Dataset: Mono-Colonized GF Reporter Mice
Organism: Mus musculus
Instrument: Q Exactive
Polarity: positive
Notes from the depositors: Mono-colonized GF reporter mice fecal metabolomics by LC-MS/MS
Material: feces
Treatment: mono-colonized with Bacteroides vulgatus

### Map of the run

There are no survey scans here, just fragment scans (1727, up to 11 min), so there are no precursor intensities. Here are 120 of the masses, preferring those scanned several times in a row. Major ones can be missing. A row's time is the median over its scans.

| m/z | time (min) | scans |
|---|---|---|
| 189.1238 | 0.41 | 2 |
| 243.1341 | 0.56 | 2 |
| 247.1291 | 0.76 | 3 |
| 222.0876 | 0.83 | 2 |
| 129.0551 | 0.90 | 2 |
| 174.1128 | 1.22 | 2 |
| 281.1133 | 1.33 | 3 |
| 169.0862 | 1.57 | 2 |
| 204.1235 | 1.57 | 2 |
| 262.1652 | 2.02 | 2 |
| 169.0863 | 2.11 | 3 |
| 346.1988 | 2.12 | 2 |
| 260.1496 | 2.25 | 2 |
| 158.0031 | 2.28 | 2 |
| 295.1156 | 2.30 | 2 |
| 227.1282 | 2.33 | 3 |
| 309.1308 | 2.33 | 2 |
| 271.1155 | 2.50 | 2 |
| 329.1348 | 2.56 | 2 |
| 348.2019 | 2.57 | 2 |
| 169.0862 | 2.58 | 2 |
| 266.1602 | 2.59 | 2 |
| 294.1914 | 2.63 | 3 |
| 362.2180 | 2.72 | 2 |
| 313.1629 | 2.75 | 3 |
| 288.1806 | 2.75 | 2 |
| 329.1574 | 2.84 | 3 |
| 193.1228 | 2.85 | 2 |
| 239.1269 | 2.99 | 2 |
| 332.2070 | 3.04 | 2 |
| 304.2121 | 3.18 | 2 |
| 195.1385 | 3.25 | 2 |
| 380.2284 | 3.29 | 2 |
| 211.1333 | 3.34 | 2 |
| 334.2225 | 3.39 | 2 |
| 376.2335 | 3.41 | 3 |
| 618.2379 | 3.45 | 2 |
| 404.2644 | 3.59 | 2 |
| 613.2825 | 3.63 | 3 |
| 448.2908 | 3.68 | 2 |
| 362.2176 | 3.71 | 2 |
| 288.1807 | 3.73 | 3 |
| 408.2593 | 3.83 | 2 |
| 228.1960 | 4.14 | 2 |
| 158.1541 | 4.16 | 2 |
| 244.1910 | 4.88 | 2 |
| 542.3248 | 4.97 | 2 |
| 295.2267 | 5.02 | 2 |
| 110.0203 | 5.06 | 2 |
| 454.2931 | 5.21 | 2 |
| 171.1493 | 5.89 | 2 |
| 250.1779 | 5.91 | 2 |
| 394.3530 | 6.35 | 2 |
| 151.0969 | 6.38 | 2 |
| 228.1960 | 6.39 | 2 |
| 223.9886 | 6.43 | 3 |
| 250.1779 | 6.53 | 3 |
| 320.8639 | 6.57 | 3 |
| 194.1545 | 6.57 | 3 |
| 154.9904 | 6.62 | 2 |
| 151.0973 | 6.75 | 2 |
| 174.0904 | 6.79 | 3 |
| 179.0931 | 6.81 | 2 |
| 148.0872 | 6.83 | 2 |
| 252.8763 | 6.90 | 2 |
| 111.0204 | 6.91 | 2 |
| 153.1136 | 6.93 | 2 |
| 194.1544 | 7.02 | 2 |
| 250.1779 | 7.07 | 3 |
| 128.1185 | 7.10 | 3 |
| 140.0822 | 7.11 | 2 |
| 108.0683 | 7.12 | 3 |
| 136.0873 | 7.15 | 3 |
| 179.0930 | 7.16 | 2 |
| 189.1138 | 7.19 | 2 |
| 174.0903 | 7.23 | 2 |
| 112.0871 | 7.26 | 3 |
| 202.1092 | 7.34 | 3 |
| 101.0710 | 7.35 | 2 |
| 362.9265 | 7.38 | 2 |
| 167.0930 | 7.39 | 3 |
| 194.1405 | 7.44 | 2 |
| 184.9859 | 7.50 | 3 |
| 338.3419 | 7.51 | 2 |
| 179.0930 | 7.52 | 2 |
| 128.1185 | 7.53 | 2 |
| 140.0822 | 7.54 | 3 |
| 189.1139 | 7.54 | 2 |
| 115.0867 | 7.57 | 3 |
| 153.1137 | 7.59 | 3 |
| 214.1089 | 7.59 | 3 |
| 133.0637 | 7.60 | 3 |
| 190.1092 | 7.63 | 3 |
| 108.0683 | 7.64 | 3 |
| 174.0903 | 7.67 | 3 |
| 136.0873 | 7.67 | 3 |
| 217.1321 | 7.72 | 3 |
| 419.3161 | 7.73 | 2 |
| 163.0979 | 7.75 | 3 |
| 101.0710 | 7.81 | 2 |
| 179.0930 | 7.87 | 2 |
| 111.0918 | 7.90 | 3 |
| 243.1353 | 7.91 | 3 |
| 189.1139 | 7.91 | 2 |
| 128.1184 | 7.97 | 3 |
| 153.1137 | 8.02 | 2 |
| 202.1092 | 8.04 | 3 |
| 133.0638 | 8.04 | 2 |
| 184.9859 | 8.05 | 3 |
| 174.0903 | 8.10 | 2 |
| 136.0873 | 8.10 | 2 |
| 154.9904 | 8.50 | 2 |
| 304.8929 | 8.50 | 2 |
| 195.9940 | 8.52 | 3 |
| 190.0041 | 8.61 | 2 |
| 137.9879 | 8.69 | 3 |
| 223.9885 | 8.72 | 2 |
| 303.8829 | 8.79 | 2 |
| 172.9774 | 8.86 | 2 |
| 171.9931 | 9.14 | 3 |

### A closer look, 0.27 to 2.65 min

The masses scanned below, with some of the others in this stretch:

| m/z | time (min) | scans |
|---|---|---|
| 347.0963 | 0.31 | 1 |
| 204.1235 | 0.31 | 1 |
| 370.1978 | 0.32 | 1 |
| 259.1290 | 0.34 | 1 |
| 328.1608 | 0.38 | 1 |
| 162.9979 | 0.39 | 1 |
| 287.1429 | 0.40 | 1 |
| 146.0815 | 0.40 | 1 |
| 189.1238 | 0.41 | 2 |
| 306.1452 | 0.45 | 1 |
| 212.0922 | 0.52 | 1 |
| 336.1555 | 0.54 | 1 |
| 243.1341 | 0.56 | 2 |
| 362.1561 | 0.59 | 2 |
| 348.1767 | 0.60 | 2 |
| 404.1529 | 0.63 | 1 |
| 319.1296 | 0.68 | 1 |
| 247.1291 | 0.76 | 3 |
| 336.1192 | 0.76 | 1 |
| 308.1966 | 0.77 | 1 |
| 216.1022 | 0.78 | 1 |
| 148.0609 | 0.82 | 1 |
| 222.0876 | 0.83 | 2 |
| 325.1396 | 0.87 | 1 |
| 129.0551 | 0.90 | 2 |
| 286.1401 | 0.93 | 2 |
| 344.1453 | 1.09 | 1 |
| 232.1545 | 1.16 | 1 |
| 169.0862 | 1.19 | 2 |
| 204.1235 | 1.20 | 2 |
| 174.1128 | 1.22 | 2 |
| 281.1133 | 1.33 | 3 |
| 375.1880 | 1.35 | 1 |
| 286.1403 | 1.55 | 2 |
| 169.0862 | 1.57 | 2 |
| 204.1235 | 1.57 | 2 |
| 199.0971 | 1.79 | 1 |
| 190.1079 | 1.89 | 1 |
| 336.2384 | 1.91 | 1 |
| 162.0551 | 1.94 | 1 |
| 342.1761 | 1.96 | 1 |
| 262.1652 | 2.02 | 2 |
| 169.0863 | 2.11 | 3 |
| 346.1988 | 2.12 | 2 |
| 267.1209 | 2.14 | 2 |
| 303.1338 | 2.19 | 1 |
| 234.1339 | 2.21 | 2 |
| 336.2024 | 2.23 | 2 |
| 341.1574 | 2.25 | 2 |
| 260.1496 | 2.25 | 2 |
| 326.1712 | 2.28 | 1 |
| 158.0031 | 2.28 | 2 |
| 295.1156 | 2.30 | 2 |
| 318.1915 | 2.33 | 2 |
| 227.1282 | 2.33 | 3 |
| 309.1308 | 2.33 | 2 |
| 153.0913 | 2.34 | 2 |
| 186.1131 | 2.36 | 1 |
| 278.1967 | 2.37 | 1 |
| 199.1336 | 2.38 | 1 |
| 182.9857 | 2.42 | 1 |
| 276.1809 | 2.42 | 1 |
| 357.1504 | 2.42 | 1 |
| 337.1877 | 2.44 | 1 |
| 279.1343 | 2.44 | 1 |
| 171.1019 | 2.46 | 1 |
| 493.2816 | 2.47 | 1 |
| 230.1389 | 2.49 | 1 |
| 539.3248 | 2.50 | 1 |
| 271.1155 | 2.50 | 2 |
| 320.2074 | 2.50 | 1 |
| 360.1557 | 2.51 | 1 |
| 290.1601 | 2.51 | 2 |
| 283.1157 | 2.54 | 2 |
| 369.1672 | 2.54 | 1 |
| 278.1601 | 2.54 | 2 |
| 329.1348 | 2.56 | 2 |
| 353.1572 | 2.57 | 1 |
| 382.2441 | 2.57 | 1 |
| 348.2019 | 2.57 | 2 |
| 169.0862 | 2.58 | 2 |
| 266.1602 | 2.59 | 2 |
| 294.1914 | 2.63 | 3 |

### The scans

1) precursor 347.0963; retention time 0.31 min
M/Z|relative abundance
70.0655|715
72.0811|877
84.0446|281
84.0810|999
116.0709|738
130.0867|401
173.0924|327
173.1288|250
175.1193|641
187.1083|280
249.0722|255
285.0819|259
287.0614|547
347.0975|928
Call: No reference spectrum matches. No formula scored well. By mass alone: 173.0924 C7H13N2O3+, 130.0867 C6H12NO2+, 116.0709 C5H10NO2+, 84.0810 C5H10N+, 84.0446 C4H6NO+, 72.0811 C4H10N+, 70.0655 C4H8N+. Often a marker: 84.0810 (lysine or pipecolate immonium), 84.0446 (glutamate or glutamine fragment), 70.0655 (proline immonium); isomers are possible.

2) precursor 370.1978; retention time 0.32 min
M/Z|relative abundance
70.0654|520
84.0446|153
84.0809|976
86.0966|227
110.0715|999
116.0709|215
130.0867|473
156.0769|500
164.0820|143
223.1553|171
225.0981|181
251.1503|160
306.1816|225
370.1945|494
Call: Best ion formula, uncertain: C17H28N3O6+. (p = 0.57).
Assigned peaks:
m/z 70.0654 C4H8N+
m/z 84.0446 C4H6NO+
m/z 84.0809 C5H10N+
m/z 86.0966 C5H12N+
m/z 110.0715 C5H8N3+
m/z 116.0709 C5H10NO2+
m/z 130.0867 C6H12NO2+
m/z 156.0769 C6H10N3O2+
m/z 164.0820 C8H10N3O+
m/z 223.1553 C10H23O5+
m/z 251.1503 C11H23O6+
m/z 306.1816 C16H24N3O3+ (loss of CH2O2 + H2O)
m/z 370.1945 C17H28N3O6+ (precursor)

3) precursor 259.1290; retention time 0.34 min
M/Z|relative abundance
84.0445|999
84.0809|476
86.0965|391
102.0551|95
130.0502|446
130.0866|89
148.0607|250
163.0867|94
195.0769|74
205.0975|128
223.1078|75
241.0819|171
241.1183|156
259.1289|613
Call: Ion C11H19N2O5+, likely [M+H]+ of C11H18N2O5; structure open. (p = 0.95). Likely class: Carboxylic acids and derivatives.
Assigned peaks:
m/z 84.0445 C4H6NO+
m/z 84.0809 C5H10N+
m/z 86.0965 C5H12N+
m/z 102.0551 C4H8NO2+
m/z 130.0502 C5H8NO3+
m/z 130.0866 C6H12NO2+
m/z 148.0607 C5H10NO4+
m/z 163.0867 C9H11N2O+
m/z 195.0769 C9H11N2O3+
m/z 205.0975 C11H13N2O2+ (loss of 3 H2O)
m/z 223.1078 C11H15N2O3+ (loss of 2 H2O)
m/z 241.1183 C11H17N2O4+ (loss of H2O)
m/z 259.1289 C11H19N2O5+ (precursor)

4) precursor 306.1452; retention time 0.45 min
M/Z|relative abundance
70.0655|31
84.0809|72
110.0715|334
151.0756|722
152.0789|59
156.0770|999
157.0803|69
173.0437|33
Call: Ion C15H20N3O4+, likely [M+H]+ of C15H19N3O4; structure open. (p = 0.95). Likely class: Carboxylic acids and derivatives.
Candidates for C15H19N3O4 [M+H]+, with the chance of each:
16% COc1cc(C(C)NC(Cc2cnc[nH]2)C(=O)O)ccc1O (in silico)
84% none of these
Assigned peaks:
m/z 84.0809 C5H10N+
m/z 110.0715 C5H8N3+
m/z 151.0756 C9H11O2+
m/z 156.0770 C6H10N3O2+

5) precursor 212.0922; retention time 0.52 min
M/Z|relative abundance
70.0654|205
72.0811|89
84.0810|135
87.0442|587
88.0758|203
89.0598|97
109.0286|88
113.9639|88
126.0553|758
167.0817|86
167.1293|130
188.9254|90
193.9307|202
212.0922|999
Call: Composition C10H14NO4+; not identified further. May be an in-source fragment. (p = 0.99).
Assigned peaks:
m/z 70.0654 C4H8N+
m/z 72.0811 C4H10N+
m/z 84.0810 C5H10N+
m/z 87.0442 C4H7O2+
m/z 88.0758 C4H10NO+
m/z 89.0598 C4H9O2+
m/z 109.0286 C6H5O2+
m/z 126.0553 C6H8NO2+ (loss of C4H6O2)
m/z 212.0922 C10H14NO4+ (precursor)

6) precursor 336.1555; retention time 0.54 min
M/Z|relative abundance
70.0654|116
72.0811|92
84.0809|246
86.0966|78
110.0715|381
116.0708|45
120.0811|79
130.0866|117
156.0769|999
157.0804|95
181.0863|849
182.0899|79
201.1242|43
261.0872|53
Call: Ion C16H22N3O5+, likely [M+H]+ of C16H21N3O5; structure open. (p = 0.96). Likely class: Carboxylic acids and derivatives.
Candidates for C16H21N3O5 [M+H]+, with the chance of each:
15% COc1cc(C(C)NC(Cc2cnc[nH]2)C(=O)O)cc(OC)c1O (in silico)
85% none of these
Assigned peaks:
m/z 70.0654 C4H8N+
m/z 72.0811 C4H10N+
m/z 84.0809 C5H10N+
m/z 86.0966 C5H12N+
m/z 110.0715 C5H8N3+
m/z 116.0708 C5H10NO2+
m/z 120.0811 C8H10N+
m/z 130.0866 C6H12NO2+
m/z 156.0769 C6H10N3O2+
m/z 181.0863 C10H13O3+
m/z 201.1242 C9H17N2O3+
m/z 261.0872 C13H13N2O4+ (loss of C3H9NO)

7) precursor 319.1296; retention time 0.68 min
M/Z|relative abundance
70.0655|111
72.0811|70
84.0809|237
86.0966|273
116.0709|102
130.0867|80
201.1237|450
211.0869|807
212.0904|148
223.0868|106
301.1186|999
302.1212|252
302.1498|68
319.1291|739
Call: Ion C16H19N2O5+, likely [M+H]+ of C16H18N2O5; structure open. (p = 0.78).
Candidates for C16H18N2O5 [M+H]+, with the chance of each:
11% 1-(9H-pyrido[3,4-b]indol-1-yl)pentane-1,2,3,4,5-pentol, OCC(O)C(O)C(O)C(O)c1nccc2c1[nH]c1ccccc12 (in silico)
6% OCc1cc2c([nH]c3ccccc32)c(C(O)C(O)C(O)CO)n1
4% 1-(1H-perimidin-2-yl)pentane-1,2,3,4,5-pentol, OCC(O)C(O)C(O)C(O)C1=Nc2cccc3cccc(c23)N1
79% none of these
Assigned peaks:
m/z 70.0655 C4H8N+
m/z 72.0811 C4H10N+
m/z 84.0809 C5H10N+
m/z 86.0966 C5H12N+
m/z 116.0709 C5H10NO2+
m/z 130.0867 C6H12NO2+
m/z 211.0869 C13H11N2O+
m/z 223.0868 C14H11N2O+
m/z 301.1186 C16H17N2O4+ (loss of H2O)
m/z 319.1291 C16H19N2O5+ (precursor)

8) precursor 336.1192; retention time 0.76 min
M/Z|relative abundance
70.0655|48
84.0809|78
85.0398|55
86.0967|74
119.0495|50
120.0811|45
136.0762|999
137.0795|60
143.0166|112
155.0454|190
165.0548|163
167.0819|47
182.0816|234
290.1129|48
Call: Best ion formula, uncertain: C15H18N3O6+. (p = 0.66).
Candidates for C15H19N3O7 [M+H-H2O]+, with the chance of each:
11% Asp-Gly-Tyr, NC(CC(=O)O)C(=O)NCC(=O)NC(Cc1ccc(O)cc1)C(=O)O
89% none of these
Assigned peaks:
m/z 70.0655 C4H8N+
m/z 84.0809 C5H10N+
m/z 85.0398 C3H5N2O+
m/z 86.0967 C5H12N+
m/z 119.0495 C8H7O+
m/z 120.0811 C8H10N+
m/z 136.0762 C8H10NO+
m/z 155.0454 C6H7N2O3+
m/z 165.0548 C9H9O3+
m/z 167.0819 C8H11N2O2+
m/z 182.0816 C9H12NO3+
m/z 290.1129 C14H16N3O4+ (loss of CH2O2)

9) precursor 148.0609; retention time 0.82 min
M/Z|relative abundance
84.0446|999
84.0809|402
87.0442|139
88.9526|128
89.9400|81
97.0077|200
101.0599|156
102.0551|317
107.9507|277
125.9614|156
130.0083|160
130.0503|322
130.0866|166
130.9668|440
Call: Composition C5H10NO4+; not identified further. May be an in-source fragment.

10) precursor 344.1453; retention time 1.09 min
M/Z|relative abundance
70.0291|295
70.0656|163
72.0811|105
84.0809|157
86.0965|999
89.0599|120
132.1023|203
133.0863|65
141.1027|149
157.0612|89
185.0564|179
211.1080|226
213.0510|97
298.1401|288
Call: Ion C14H22N3O7+, likely [M+H]+ of C14H21N3O7; structure open. (p = 0.85). Likely class: Carboxylic acids and derivatives.
Assigned peaks:
m/z 70.0291 C3H4NO+
m/z 70.0656 C4H8N+
m/z 72.0811 C4H10N+
m/z 84.0809 C5H10N+
m/z 86.0965 C5H12N+
m/z 89.0599 C4H9O2+
m/z 132.1023 C6H14NO2+
m/z 133.0863 C6H13O3+
m/z 141.1027 C7H13N2O+
m/z 157.0612 C6H9N2O3+
m/z 185.0564 C7H9N2O4+
m/z 211.1080 C10H15N2O3+
m/z 213.0510 C8H9N2O5+
m/z 298.1401 C13H20N3O5+ (loss of CH2O2)

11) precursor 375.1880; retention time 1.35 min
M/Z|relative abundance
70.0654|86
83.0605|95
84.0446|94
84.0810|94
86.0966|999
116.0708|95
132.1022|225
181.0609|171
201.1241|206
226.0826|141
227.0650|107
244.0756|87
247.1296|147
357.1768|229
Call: Ion C15H27N4O7+, likely [M+H]+ of C15H26N4O7; structure open. (p = 0.98). Likely class: Carboxylic acids and derivatives.
Assigned peaks:
m/z 70.0654 C4H8N+
m/z 83.0605 C4H7N2+
m/z 84.0446 C4H6NO+
m/z 84.0810 C5H10N+
m/z 86.0966 C5H12N+
m/z 116.0708 C5H10NO2+
m/z 132.1022 C6H14NO2+
m/z 181.0609 C8H9N2O3+
m/z 201.1241 C9H17N2O3+
m/z 226.0826 C9H12N3O4+
m/z 247.1296 C10H19N2O5+
m/z 357.1768 C15H25N4O6+ (loss of H2O)

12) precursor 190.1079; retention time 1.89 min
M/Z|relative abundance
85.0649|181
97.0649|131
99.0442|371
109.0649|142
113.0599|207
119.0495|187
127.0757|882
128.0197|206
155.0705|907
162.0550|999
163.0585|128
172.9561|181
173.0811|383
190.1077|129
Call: Ion C8H16NO4+, likely [M+NH4]+ of C8H12O4; structure open. (p = 0.96).
Assigned peaks:
m/z 85.0649 C5H9O+
m/z 97.0649 C6H9O+ (loss of C2H7NO3)
m/z 99.0442 C5H7O2+ (loss of C3H9NO2)
m/z 109.0649 C7H9O+
m/z 113.0599 C6H9O2+ (loss of C2H7NO2)
m/z 119.0495 C8H7O+
m/z 127.0757 C7H11O2+ (loss of CH5NO2)
m/z 155.0705 C8H11O3+ (loss of H2O + NH3)
m/z 173.0811 C8H13O4+ (loss of NH3)
m/z 190.1077 C8H16NO4+ (precursor)

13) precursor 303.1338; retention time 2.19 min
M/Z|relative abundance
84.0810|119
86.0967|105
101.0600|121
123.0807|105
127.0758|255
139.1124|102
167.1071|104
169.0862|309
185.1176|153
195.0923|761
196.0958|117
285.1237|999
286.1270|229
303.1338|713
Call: Best ion formula, uncertain: C16H19N2O4+. (p = 0.59).
Assigned peaks:
m/z 84.0810 C5H10N+
m/z 86.0967 C5H12N+
m/z 101.0600 C5H9O2+
m/z 123.0807 C8H11O+
m/z 127.0758 C7H11O2+
m/z 139.1124 C9H15O+
m/z 167.1071 C10H15O2+
m/z 169.0862 C9H13O3+
m/z 195.0923 C13H11N2+
m/z 285.1237 C16H17N2O3+ (loss of H2O)
m/z 303.1338 C16H19N2O4+ (precursor)

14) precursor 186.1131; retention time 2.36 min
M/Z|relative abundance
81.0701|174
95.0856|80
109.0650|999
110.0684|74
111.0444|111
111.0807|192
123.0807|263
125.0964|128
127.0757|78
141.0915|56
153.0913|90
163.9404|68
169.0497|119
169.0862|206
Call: Best ion formula, uncertain: C9H16NO3+. (p = 0.81).
Assigned peaks:
m/z 81.0701 C6H9+
m/z 95.0856 C7H11+ (loss of C2H5NO3)
m/z 109.0650 C7H9O+ (loss of C2H7NO2)
m/z 111.0444 C6H7O2+ (loss of C3H9NO)
m/z 111.0807 C7H11O+ (loss of C2H5NO2)
m/z 123.0807 C8H11O+ (loss of CH5NO2)
m/z 125.0964 C8H13O+ (loss of CH3NO2)
m/z 127.0757 C7H11O2+ (loss of C2H5NO)
m/z 141.0915 C8H13O2+ (loss of CH3NO)
m/z 169.0862 C9H13O3+ (loss of NH3)

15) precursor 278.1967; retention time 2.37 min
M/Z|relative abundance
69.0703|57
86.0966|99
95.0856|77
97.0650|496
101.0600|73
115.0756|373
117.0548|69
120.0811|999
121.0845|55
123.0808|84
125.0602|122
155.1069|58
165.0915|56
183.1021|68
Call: Best ion formula, uncertain: C13H28NO5+. This scan alone may not settle the call. (p = 0.80).
Assigned peaks:
m/z 69.0703 C5H9+
m/z 95.0856 C7H11+
m/z 97.0650 C6H9O+
m/z 101.0600 C5H9O2+
m/z 115.0756 C6H11O2+
m/z 117.0548 C5H9O3+
m/z 123.0808 C8H11O+
m/z 125.0602 C7H9O2+
m/z 165.0915 C10H13O2+
m/z 183.1021 C10H15O3+

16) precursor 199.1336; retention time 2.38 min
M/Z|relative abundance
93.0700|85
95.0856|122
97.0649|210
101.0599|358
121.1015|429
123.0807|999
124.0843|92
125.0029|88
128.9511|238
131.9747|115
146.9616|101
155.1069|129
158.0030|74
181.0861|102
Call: Ion C11H19O3+, likely [M+H]+ of C11H18O3; structure open. (p = 0.84).
Assigned peaks:
m/z 93.0700 C7H9+
m/z 95.0856 C7H11+
m/z 97.0649 C6H9O+
m/z 101.0599 C5H9O2+ (loss of C6H10O)
m/z 121.1015 C9H13+ (loss of C2H6O3)
m/z 123.0807 C8H11O+ (loss of C3H8O2)
m/z 155.1069 C9H15O2+ (loss of C2H4O)

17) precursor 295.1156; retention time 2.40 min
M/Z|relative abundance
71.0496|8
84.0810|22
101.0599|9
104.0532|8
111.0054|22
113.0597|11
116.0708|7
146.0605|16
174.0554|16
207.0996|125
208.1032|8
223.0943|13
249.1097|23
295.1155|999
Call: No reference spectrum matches. No formula scored well. Mass differences fit CH2O2 to 249.1097. By mass alone: 116.0708 C5H10NO2+, 113.0597 C6H9O2+, 101.0599 C5H9O2+, 84.0810 C5H10N+, 71.0496 C4H7O+. Often a marker: 84.0810 (lysine or pipecolate immonium); isomers are possible.

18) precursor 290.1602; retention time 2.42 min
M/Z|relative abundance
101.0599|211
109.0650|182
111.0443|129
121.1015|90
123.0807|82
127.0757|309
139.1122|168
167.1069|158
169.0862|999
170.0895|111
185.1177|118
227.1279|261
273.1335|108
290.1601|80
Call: Composition C13H24NO6+; not identified further. (p = 0.99).
Assigned peaks:
m/z 101.0599 C5H9O2+
m/z 109.0650 C7H9O+
m/z 111.0443 C6H7O2+
m/z 121.1015 C9H13+
m/z 123.0807 C8H11O+
m/z 127.0757 C7H11O2+
m/z 139.1122 C9H15O+
m/z 167.1069 C10H15O2+
m/z 169.0862 C9H13O3+
m/z 185.1177 C10H17O3+
m/z 227.1279 C12H19O4+ (loss of CH5NO2)
m/z 273.1335 C13H21O6+ (loss of NH3)
m/z 290.1601 C13H24NO6+ (precursor)

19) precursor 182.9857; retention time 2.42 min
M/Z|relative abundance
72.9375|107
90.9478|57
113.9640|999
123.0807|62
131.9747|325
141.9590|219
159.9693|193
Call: Reads as inorganic or metal-containing ion. (p = 0.80)

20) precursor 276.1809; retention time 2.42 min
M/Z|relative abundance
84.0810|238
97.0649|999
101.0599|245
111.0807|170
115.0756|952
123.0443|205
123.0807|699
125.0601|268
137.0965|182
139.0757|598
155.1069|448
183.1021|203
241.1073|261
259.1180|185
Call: Composition C13H26NO5+; not identified further. (p = 0.94).
Assigned peaks:
m/z 97.0649 C6H9O+
m/z 101.0599 C5H9O2+
m/z 111.0807 C7H11O+
m/z 115.0756 C6H11O2+
m/z 123.0443 C7H7O2+
m/z 123.0807 C8H11O+
m/z 125.0601 C7H9O2+
m/z 137.0965 C9H13O+
m/z 139.0757 C8H11O2+
m/z 155.1069 C9H15O2+
m/z 183.1021 C10H15O3+

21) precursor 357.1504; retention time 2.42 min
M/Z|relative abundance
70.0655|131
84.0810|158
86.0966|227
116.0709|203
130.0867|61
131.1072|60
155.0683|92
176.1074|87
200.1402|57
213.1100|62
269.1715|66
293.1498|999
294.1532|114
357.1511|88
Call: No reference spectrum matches. No formula scored well. By mass alone: 131.1072 C7H15O2+, 130.0867 C6H12NO2+, 116.0709 C5H10NO2+, 86.0966 C5H12N+, 84.0810 C5H10N+, 70.0655 C4H8N+. Often a marker: 86.0966 (leucine or isoleucine immonium), 84.0810 (lysine or pipecolate immonium); isomers are possible.

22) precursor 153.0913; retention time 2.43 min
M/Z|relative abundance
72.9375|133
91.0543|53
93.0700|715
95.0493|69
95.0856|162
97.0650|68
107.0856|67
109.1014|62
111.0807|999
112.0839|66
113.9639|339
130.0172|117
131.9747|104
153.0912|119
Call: Composition C9H13O2+; not identified further. (p = 0.99).
Assigned peaks:
m/z 91.0543 C7H7+ (loss of C2H6O2)
m/z 93.0700 C7H9+ (loss of C2H4O2)
m/z 95.0493 C6H7O+ (loss of C3H6O)
m/z 95.0856 C7H11+ (loss of C2H2O2)
m/z 97.0650 C6H9O+ (loss of C3H4O)
m/z 107.0856 C8H11+ (loss of CH2O2)
m/z 109.1014 C8H13+ (loss of CO2)
m/z 111.0807 C7H11O+ (loss of C2H2O)
m/z 153.0912 C9H13O2+ (precursor)

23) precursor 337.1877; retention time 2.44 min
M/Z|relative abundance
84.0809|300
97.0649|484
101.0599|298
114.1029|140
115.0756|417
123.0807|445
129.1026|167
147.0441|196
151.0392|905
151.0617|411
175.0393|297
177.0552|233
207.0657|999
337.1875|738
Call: Likely Sinapoylagmatine, COc1cc(C=CC(=O)NCCCCN=C(N)N)cc(OC)c1O or a close isomer (C16H24N4O4, [M+H]+). (p = 0.73).
Assigned peaks:
m/z 84.0809 C5H10N+
m/z 97.0649 C6H9O+
m/z 101.0599 C5H9O2+
m/z 114.1029 C5H12N3+
m/z 115.0756 C6H11O2+
m/z 123.0807 C8H11O+
m/z 129.1026 C6H13N2O+
m/z 147.0441 C9H7O2+
m/z 151.0392 C8H7O3+
m/z 151.0617 C6H7N4O+
m/z 175.0393 C10H7O3+
m/z 177.0552 C10H9O3+
m/z 207.0657 C11H11O4+
m/z 337.1875 C16H25N4O4+ (precursor)

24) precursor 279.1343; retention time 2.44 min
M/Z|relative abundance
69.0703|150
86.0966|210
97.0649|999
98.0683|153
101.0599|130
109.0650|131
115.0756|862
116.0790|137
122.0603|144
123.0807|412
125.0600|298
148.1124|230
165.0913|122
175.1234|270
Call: Best ion formula, uncertain: C14H19N2O4+. This ion alone may not settle the call. (p = 0.67).
Assigned peaks:
m/z 69.0703 C5H9+
m/z 86.0966 C5H12N+
m/z 97.0649 C6H9O+
m/z 101.0599 C5H9O2+
m/z 109.0650 C7H9O+
m/z 115.0756 C6H11O2+
m/z 122.0603 C7H8NO+
m/z 123.0807 C8H11O+
m/z 125.0600 C7H9O2+
m/z 148.1124 C10H14N+
m/z 165.0913 C10H13O2+
m/z 175.1234 C11H15N2+

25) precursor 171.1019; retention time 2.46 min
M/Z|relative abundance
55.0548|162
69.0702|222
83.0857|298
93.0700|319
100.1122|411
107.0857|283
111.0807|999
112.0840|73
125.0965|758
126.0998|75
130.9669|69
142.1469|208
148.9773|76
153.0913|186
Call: Ion C9H15O3+, likely [M+H]+ of C9H14O3; structure open. (p = 0.95).
Assigned peaks:
m/z 55.0548 C4H7+
m/z 69.0702 C5H9+
m/z 83.0857 C6H11+ (loss of C3H4O3)
m/z 93.0700 C7H9+ (loss of C2H6O3)
m/z 107.0857 C8H11+ (loss of CH2O2 + H2O)
m/z 111.0807 C7H11O+ (loss of C2H4O2)
m/z 125.0965 C8H13O+ (loss of CH2O2)
m/z 153.0913 C9H13O2+ (loss of H2O)

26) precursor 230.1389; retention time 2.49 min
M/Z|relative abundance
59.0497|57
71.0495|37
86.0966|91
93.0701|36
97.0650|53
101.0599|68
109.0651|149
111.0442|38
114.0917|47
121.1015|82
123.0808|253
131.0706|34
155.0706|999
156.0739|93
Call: Composition C11H20NO4+; not identified further. (p = 1.00).
Assigned peaks:
m/z 59.0497 C3H7O+
m/z 97.0650 C6H9O+
m/z 101.0599 C5H9O2+
m/z 109.0651 C7H9O+
m/z 121.1015 C9H13+
m/z 123.0808 C8H11O+
m/z 155.0706 C8H11O3+ (loss of C3H9NO)

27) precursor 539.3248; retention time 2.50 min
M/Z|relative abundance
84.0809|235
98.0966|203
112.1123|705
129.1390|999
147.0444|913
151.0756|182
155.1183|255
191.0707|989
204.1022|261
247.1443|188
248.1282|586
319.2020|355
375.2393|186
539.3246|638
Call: Ion C30H43N4O5+, likely [M+H]+ of C30H42N4O5; structure open. (p = 0.97).
Candidates for C30H42N4O5 [M+H]+, with the chance of each:
13% COc1ccc(C=CC(=O)N2CCCCNCCCNC(c3ccc(O)cc3)CC(=O)NCCC2)cc1OC (in silico)
87% none of these
Assigned peaks:
m/z 84.0809 C5H10N+
m/z 98.0966 C6H12N+
m/z 112.1123 C7H14N+
m/z 129.1390 C7H17N2+
m/z 147.0444 C9H7O2+
m/z 151.0756 C9H11O2+
m/z 155.1183 C8H15N2O+
m/z 191.0707 C11H11O3+
m/z 204.1022 C12H14NO2+
m/z 247.1443 C14H19N2O2+
m/z 248.1282 C14H18NO3+
m/z 319.2020 C18H27N2O3+
m/z 375.2393 C20H31N4O3+
m/z 539.3246 C30H43N4O5+ (precursor)

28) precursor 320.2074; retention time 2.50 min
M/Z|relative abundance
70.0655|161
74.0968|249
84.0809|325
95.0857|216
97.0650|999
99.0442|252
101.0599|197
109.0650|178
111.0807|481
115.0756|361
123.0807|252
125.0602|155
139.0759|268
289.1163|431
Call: Best ion formula, uncertain: C15H30NO6+. (p = 0.65).
Assigned peaks:
m/z 95.0857 C7H11+
m/z 97.0650 C6H9O+
m/z 99.0442 C5H7O2+
m/z 101.0599 C5H9O2+
m/z 109.0650 C7H9O+
m/z 111.0807 C7H11O+
m/z 115.0756 C6H11O2+
m/z 123.0807 C8H11O+
m/z 125.0602 C7H9O2+
m/z 139.0759 C8H11O2+

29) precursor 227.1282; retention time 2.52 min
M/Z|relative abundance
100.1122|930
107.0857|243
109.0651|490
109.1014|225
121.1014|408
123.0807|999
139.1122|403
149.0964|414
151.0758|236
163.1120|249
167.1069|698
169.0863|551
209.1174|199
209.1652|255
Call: Ion C12H19O4+, likely [M+H]+ of C12H18O4; structure open. (p = 0.89).
Assigned peaks:
m/z 107.0857 C8H11+
m/z 109.0651 C7H9O+
m/z 109.1014 C8H13+
m/z 121.1014 C9H13+
m/z 123.0807 C8H11O+
m/z 139.1122 C9H15O+ (loss of C3H4O3)
m/z 149.0964 C10H13O+ (loss of C2H6O3)
m/z 151.0758 C9H11O2+ (loss of C3H8O2)
m/z 163.1120 C11H15O+ (loss of CH2O2 + H2O)
m/z 167.1069 C10H15O2+ (loss of C2H4O2)
m/z 169.0863 C9H13O3+ (loss of C3H6O)
m/z 209.1174 C12H17O3+ (loss of H2O)

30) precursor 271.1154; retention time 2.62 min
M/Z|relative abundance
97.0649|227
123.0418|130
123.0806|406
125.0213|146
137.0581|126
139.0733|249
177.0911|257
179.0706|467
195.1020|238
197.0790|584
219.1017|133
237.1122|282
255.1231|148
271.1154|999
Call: Ion C11H20NaO6+, likely [M+Na]+ of C11H20O6; structure open. (p = 0.75).
Assigned peaks:
m/z 97.0649 C6H9O+
m/z 123.0418 C5H8NaO2+
m/z 123.0806 C8H11O+
m/z 125.0213 C4H6NaO3+
m/z 137.0581 C6H10NaO2+
m/z 139.0733 C6H12NaO2+
m/z 177.0911 C11H13O2+
m/z 179.0706 C10H11O3+
m/z 195.1020 C11H15O3+
m/z 197.0790 C8H14NaO4+ (loss of C3H6O2)
m/z 271.1154 C11H20NaO6+ (precursor)

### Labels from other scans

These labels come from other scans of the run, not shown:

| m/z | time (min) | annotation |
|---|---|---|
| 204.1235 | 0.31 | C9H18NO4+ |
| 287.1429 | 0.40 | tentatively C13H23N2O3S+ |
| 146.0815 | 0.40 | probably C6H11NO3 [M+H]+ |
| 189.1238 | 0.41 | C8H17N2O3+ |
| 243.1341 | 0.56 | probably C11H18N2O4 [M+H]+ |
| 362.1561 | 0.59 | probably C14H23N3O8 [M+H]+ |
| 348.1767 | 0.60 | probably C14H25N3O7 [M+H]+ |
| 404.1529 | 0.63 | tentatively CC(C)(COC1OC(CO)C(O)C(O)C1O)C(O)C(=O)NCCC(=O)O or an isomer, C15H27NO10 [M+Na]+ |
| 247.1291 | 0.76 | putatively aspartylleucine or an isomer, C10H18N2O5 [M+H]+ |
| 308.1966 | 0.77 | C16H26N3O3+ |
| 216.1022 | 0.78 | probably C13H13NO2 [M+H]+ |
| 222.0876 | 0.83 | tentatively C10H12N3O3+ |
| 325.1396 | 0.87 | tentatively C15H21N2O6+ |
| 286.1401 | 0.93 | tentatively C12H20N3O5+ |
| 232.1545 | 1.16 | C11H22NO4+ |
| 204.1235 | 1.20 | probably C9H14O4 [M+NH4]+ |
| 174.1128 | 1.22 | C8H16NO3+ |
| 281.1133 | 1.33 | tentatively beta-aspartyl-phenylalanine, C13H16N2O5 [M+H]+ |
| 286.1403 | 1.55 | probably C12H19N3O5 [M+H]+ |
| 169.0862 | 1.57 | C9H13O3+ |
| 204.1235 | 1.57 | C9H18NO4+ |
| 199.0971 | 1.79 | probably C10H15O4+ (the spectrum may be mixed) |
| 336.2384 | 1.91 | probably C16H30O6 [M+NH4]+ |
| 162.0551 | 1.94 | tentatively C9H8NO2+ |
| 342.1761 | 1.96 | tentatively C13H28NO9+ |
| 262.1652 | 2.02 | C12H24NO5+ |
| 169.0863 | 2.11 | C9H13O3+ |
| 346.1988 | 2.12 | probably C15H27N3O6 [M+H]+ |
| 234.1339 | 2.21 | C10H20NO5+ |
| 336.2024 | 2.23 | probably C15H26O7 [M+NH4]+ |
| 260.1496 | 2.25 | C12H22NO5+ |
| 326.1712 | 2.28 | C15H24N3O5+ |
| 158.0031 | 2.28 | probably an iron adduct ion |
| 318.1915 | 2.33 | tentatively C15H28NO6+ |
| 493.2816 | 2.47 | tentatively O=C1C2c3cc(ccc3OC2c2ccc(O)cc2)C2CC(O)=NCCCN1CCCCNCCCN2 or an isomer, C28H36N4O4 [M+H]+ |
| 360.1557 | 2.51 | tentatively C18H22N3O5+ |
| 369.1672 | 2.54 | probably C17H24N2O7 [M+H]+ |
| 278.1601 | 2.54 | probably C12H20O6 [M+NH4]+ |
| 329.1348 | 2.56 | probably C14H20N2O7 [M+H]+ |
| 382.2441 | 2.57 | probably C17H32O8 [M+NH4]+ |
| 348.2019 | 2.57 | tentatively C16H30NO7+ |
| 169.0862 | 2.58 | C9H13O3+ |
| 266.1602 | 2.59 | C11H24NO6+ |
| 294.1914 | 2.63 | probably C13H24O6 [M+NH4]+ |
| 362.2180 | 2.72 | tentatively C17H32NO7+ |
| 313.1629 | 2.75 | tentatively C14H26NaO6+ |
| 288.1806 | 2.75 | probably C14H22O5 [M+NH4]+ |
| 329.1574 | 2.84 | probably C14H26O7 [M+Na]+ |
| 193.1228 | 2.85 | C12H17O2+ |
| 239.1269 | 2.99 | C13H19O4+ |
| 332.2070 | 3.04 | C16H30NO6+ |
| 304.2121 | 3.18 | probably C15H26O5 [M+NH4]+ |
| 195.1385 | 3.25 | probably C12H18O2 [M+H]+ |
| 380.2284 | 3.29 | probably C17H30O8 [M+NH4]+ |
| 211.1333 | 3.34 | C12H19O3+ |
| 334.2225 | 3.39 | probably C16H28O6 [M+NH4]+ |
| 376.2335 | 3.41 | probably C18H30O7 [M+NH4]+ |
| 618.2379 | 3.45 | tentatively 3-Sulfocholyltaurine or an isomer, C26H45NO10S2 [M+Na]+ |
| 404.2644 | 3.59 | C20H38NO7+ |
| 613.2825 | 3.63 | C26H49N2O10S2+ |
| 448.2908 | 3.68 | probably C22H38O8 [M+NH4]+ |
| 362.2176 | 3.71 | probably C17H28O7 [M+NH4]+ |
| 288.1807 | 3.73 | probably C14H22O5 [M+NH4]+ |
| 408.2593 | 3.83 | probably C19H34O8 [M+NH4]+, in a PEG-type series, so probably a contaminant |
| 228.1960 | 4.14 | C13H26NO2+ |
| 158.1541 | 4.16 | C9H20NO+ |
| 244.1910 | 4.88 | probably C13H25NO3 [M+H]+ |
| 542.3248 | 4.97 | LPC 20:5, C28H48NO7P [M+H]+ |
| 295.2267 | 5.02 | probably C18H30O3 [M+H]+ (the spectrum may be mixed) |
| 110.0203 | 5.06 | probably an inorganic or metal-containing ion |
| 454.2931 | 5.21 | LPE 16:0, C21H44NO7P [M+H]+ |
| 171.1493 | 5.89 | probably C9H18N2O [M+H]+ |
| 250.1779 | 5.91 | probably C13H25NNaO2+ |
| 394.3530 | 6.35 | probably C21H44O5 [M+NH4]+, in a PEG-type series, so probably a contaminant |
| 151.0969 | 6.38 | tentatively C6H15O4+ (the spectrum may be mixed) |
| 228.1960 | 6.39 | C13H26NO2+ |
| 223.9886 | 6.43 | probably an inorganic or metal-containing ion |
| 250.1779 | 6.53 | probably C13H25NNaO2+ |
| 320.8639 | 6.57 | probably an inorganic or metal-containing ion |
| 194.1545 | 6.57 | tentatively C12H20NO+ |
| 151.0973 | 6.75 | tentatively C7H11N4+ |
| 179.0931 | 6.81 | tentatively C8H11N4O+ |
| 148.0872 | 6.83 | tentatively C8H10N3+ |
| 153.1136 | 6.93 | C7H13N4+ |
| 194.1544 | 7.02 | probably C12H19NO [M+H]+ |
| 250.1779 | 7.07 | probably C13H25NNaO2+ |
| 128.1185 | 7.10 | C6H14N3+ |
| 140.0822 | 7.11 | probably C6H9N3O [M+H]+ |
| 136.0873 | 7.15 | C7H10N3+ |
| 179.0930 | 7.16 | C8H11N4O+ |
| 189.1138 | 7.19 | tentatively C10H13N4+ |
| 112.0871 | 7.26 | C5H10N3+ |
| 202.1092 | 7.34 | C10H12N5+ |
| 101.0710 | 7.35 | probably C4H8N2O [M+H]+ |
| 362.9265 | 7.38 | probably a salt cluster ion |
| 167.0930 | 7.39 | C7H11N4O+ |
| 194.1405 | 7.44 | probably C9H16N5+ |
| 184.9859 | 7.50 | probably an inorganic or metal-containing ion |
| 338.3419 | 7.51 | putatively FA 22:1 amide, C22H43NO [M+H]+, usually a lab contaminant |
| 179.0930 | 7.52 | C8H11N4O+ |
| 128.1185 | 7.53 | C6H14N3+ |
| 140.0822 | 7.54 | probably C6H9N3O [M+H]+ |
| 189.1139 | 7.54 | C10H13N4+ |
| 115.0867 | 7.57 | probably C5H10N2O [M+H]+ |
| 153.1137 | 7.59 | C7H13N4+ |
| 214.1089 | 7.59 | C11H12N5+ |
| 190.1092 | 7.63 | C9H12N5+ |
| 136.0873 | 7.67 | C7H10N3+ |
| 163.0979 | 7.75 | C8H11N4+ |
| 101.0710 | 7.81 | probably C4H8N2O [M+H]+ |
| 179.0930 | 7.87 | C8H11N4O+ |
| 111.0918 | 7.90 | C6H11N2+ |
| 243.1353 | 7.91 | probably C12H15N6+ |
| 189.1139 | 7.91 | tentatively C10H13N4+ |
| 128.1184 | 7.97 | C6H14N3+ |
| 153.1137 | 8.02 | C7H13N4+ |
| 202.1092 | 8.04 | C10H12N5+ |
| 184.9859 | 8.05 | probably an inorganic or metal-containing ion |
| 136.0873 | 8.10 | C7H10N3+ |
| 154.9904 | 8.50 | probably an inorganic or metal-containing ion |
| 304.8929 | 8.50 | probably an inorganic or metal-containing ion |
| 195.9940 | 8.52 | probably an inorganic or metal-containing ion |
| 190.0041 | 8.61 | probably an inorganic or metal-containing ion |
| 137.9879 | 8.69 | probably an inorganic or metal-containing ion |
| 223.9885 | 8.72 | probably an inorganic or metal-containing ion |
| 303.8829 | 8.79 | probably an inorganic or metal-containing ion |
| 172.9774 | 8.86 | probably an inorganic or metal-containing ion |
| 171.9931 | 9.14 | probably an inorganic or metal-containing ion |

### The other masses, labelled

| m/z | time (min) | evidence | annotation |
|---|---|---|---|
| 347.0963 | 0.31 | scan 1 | not assigned |
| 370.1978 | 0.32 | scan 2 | tentatively C17H28N3O6+ |
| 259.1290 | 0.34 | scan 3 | probably C11H18N2O5 [M+H]+ |
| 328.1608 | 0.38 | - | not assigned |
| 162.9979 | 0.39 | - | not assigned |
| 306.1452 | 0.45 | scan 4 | probably C15H19N3O4 [M+H]+ |
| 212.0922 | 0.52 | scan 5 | C10H14NO4+ |
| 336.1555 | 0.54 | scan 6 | probably C16H21N3O5 [M+H]+ |
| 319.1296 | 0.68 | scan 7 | probably C16H18N2O5 [M+H]+ |
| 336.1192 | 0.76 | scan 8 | tentatively C15H18N3O6+ |
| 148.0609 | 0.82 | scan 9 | probably C5H10NO4+ |
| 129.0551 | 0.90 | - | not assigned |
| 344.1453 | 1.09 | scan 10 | probably C14H21N3O7 [M+H]+ |
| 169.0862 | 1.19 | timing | probably [M+H-H2O]+ of the molecule that gives 204.1235 (C9H14O4) |
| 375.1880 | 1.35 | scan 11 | probably C15H26N4O7 [M+H]+ |
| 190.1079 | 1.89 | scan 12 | probably C8H12O4 [M+NH4]+ |
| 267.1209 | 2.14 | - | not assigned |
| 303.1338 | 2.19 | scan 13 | tentatively C16H19N2O4+ |
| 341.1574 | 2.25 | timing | probably [M+Na]+ of the molecule that gives 336.2024 (C15H26O7) |
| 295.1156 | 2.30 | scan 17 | not assigned |
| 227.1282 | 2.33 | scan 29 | probably C12H18O4 [M+H]+ |
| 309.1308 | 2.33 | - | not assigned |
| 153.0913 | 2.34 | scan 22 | C9H13O2+ |
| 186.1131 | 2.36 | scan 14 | tentatively C9H16NO3+ |
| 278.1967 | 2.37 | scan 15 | tentatively C13H28NO5+ |
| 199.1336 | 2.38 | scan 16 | probably C11H18O3 [M+H]+ |
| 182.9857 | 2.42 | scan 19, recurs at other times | probably an inorganic or metal-containing ion (perhaps background, or a peak's tail) |
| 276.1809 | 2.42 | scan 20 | C13H26NO5+ |
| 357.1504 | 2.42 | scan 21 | not assigned |
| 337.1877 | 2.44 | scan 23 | likely Sinapoylagmatine or an isomer, C16H24N4O4 [M+H]+ |
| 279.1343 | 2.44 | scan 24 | tentatively C14H19N2O4+ |
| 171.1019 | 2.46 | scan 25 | probably C9H14O3 [M+H]+ |
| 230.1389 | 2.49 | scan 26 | C11H20NO4+ |
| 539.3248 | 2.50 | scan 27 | probably C30H42N4O5 [M+H]+ |
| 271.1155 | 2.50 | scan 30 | probably C11H20O6 [M+Na]+ |
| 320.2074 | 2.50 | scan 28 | tentatively C15H30NO6+ |
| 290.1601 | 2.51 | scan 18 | C13H24NO6+ |
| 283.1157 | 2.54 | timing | probably [M+Na]+ of the molecule that gives 278.1601 (C12H20O6) |
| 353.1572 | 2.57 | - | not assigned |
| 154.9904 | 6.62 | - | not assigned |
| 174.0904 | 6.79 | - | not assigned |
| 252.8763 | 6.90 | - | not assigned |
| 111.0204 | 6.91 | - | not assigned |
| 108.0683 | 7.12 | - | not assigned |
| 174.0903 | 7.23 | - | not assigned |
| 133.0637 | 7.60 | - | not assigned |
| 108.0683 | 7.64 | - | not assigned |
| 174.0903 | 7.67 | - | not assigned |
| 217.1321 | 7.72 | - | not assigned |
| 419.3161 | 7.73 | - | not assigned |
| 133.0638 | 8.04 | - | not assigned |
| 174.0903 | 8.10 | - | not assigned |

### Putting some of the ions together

- At 1.20 min, 2 masses probably come from one molecule, C9H14O4: 204.1235 [M+NH4]+ and 169.0862 [M+H-H2O]+.
- At 2.23 min, 2 masses probably come from one molecule, C15H26O7: 336.2024 [M+NH4]+ and 341.1574 [M+Na]+.
- At 2.54 min, 2 masses probably come from one molecule, C12H20O6: 278.1601 [M+NH4]+ and 283.1157 [M+Na]+.